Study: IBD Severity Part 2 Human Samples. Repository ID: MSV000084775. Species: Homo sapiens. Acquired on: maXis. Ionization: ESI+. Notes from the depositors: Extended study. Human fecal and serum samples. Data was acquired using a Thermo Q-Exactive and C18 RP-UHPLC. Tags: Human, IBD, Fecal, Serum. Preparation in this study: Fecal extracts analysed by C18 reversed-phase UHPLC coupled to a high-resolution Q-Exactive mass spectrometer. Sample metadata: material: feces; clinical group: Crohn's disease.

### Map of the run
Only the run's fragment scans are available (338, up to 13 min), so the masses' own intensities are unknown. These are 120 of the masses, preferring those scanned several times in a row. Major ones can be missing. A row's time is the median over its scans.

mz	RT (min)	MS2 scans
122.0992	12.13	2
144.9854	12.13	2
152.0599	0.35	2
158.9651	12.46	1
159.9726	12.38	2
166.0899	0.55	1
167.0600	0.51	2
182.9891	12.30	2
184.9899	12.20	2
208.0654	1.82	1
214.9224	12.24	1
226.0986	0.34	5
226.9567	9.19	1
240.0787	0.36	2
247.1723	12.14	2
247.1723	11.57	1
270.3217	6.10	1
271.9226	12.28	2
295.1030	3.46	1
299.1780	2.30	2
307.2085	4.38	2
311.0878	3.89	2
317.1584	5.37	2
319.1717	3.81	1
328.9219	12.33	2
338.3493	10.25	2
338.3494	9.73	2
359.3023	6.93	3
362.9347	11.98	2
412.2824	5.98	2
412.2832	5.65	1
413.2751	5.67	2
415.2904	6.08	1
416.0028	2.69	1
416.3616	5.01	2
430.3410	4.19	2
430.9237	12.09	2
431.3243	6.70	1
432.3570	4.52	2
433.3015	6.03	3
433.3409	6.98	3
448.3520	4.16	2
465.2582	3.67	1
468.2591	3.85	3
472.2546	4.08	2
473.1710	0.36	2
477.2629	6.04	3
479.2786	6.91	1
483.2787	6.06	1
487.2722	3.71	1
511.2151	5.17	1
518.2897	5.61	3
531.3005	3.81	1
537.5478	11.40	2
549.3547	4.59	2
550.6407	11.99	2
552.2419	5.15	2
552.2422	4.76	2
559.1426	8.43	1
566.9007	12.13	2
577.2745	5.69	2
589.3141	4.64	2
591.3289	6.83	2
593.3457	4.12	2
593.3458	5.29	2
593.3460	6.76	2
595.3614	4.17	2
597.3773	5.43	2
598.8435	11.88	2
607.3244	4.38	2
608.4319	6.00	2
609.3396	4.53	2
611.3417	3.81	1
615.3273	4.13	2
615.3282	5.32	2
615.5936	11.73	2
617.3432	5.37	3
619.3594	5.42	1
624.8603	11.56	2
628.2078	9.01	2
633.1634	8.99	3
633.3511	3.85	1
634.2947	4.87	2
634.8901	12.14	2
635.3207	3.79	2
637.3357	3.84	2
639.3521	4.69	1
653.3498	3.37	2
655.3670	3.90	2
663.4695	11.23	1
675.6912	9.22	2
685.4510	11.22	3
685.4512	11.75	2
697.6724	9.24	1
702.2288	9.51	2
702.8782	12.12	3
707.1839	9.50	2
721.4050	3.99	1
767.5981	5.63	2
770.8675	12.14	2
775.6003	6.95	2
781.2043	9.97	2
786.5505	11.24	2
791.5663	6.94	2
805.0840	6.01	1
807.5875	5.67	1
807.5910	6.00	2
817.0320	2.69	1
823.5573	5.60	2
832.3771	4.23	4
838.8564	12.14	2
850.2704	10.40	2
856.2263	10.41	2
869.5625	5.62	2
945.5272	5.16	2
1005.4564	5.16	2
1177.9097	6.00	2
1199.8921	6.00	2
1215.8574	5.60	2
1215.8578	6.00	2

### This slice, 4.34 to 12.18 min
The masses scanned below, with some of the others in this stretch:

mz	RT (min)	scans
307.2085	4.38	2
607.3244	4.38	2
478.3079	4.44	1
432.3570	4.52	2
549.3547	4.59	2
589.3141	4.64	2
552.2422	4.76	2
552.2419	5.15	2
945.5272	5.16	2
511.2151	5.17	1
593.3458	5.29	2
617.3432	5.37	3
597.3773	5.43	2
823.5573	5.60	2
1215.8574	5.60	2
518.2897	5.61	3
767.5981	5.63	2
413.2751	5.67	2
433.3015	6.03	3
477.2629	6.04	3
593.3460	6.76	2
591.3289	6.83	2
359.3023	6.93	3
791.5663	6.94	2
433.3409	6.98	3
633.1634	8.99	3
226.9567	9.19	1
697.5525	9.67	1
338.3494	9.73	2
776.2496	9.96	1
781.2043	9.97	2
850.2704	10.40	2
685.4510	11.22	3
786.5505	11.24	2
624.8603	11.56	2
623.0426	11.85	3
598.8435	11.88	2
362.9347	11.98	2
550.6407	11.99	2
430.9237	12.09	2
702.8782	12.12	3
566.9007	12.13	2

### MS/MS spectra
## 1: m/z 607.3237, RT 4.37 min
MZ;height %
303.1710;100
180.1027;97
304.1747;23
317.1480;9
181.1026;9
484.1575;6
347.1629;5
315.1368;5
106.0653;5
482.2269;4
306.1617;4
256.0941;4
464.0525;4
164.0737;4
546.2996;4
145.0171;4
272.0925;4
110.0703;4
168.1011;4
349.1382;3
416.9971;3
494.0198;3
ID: C33H43N4O7+; most likely C33H42N4O7 as [M+H]+. No structure assigned. Estimated probability 0.87.
Peak formulas, by exact mass:
- 347.1629 C23H23O3+
- 317.1480 C17H21N2O4+
- 315.1368 C22H19O2+
- 180.1027 C10H14NO2+
- 106.0653 C7H8N+

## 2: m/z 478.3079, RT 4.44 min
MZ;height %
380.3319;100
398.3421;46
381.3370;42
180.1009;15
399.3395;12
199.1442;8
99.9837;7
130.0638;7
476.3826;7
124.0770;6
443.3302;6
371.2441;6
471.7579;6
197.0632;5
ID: C27H45NO4P+; most likely C27H44NO4P as [M+H]+. No structure assigned. Estimated probability 0.70.
Structure candidates for C27H44NO4P [M+H]+, most likely first:
- CC1CCC2C(C)C3C(CC4C5CC=C6CC(OP(=O)(O)O)CCC6(C)C5CCC43C)N2C1 (in silico) (10%)
- CC1CCC2C(C)C3CCC4C(CC5C4CC=C4CC(OP(=O)(O)O)CCC45C)C3CN2C1 (in silico) (4%)
- something else (86%)
Peak formulas, by exact mass:
- 398.3421 C27H44NO+ loss of HPO3
- 380.3319 C27H42N+ loss of H3PO4
- 130.0638 C9H8N+

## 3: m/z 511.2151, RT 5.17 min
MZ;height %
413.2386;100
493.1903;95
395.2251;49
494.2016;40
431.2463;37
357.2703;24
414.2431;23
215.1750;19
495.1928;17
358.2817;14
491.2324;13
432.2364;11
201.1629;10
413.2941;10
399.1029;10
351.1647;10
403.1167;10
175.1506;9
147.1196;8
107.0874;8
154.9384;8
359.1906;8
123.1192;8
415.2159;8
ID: Likely Ursodeoxycholic acid 3-sulfate, CC(CCC(=O)O)C1CCC2C3C(O)CC4CC(OS(=O)(=O)O)CCC4(C)C3CCC12C or a close isomer (C24H40O7S, [M+K]+). Another ion of the same compound would help confirm this. Estimated probability 0.70.
Peak formulas, by exact mass:
- 431.2463 C22H39O6S+ loss of C2HKO
- 415.2159 C21H35O6S+ loss of C3H5KO
- 413.2386 C24H38KO3+ loss of H2O4S
- 403.1167 C16H28KO7S+ loss of C8H12
- 395.2251 C22H35O4S+ loss of C2H5KO3
- 359.1906 C18H31O5S+ loss of C6H9KO2
- 351.1647 C19H27O4S+
- 201.1629 C15H21+
- 175.1506 C10H23S+
- 154.9384 C3KO5+
- 147.1196 C8H19S+

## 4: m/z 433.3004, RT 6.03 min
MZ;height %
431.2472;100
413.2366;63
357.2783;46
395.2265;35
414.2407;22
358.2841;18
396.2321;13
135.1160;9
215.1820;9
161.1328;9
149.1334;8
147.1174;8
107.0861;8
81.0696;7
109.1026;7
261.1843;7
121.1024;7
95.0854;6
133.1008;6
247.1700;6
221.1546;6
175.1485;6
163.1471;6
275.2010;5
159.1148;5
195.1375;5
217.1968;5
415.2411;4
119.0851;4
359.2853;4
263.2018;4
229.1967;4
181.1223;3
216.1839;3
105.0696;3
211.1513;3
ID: Best ion formula, uncertain: C26H41O5+. Some main peaks are unassigned, so the spectrum may be mixed.

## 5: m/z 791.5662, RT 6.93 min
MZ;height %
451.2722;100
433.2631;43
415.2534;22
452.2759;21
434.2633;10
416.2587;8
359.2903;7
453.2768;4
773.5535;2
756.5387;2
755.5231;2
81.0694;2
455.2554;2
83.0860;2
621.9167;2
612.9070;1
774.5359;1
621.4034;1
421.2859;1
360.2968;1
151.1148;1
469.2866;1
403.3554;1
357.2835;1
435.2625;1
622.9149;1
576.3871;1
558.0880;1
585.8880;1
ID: Best ion formula, uncertain: C48H80KO6+. Another ion of the same compound would help confirm this. Some main peaks are unassigned, so the spectrum may be mixed.

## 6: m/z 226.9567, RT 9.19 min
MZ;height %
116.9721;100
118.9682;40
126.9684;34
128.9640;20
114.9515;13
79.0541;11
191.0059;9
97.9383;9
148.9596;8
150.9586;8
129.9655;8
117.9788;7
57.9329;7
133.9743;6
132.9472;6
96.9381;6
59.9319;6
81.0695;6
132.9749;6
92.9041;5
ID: Reads as inorganic or metal-containing ion. Estimated probability 0.80.

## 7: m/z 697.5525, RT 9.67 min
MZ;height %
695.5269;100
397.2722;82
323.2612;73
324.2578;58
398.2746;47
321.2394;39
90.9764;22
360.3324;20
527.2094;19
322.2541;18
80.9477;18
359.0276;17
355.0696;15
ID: Reads as inorganic or metal-containing ion. A better scan would help confirm this. Estimated probability 0.75.

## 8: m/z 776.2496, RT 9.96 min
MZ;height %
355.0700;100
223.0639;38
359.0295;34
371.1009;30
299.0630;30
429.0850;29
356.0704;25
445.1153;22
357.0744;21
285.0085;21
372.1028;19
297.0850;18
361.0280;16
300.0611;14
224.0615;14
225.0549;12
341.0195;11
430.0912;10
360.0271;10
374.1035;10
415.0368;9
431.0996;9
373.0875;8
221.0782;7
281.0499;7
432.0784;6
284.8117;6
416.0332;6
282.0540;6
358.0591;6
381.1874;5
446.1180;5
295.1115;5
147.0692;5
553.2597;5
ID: Reads as siloxane background ion. Estimated probability 0.95.

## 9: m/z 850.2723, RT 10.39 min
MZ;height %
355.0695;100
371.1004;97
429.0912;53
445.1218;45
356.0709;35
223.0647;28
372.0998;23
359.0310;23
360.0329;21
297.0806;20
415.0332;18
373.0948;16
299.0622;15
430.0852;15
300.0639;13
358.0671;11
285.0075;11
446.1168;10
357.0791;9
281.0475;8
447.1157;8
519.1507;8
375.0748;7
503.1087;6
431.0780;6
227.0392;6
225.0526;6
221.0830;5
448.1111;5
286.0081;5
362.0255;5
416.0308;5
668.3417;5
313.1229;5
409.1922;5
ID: Reads as siloxane background ion. Estimated probability 0.95.

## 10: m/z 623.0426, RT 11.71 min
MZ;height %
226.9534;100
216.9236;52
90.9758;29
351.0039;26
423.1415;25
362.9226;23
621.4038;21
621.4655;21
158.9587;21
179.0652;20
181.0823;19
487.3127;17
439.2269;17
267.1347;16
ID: Reads as inorganic or metal-containing ion. A better scan would help confirm this. Estimated probability 0.78.

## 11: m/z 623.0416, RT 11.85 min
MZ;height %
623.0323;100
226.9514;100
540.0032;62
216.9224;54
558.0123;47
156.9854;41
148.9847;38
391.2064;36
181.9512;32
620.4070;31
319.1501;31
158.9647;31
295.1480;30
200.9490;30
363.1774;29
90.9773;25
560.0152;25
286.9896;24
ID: Reads as inorganic or metal-containing ion. A better scan would help confirm this. Estimated probability 0.61.

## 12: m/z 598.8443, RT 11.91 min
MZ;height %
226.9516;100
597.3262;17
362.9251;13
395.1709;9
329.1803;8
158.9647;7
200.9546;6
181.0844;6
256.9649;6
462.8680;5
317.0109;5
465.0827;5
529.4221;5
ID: Reads as inorganic or metal-containing ion. A better scan would help confirm this. Estimated probability 0.59.

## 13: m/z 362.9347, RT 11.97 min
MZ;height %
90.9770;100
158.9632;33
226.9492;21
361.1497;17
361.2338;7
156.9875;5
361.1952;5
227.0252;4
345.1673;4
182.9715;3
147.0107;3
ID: Reads as inorganic or metal-containing ion. Estimated probability 0.80.

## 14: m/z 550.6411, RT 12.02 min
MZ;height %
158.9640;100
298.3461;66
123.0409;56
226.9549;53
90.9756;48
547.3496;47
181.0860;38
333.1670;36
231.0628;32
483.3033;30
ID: Reads as inorganic or metal-containing ion. A better scan would help confirm this. Estimated probability 0.71.

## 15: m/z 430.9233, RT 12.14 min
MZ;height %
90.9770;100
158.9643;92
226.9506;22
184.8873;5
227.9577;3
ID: Reads as inorganic or metal-containing ion. Estimated probability 0.80.

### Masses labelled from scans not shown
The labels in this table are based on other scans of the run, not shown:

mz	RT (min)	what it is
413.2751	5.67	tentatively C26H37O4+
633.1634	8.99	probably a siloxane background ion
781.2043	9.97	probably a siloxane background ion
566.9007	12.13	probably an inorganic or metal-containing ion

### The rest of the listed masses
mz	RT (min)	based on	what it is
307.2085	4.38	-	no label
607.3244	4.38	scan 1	probably C33H42N4O7 [M+H]+
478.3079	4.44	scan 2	probably C27H44NO4P [M+H]+
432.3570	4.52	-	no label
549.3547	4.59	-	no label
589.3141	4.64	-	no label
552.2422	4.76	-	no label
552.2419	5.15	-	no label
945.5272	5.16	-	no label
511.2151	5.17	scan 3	likely Ursodeoxycholic acid 3-sulfate or an isomer, C24H40O7S [M+K]+
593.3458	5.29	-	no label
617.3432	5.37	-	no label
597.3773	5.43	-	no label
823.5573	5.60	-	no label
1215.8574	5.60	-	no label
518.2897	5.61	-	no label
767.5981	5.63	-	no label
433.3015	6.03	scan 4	tentatively C26H41O5+ (the spectrum may be mixed)
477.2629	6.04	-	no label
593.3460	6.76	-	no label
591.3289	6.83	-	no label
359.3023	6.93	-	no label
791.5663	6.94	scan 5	tentatively C48H80KO6+ (the spectrum may be mixed)
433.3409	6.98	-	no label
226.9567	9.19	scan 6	probably an inorganic or metal-containing ion
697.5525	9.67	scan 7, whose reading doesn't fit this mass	no label
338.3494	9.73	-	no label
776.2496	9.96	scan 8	probably a siloxane background ion
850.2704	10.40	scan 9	probably a siloxane background ion
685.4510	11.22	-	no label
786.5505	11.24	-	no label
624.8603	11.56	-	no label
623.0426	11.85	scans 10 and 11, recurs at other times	probably an inorganic or metal-containing ion (perhaps background, or a peak's tail)
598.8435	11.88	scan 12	probably an inorganic or metal-containing ion
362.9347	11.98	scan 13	probably an inorganic or metal-containing ion
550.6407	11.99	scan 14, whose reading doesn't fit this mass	no label
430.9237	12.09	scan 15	probably an inorganic or metal-containing ion
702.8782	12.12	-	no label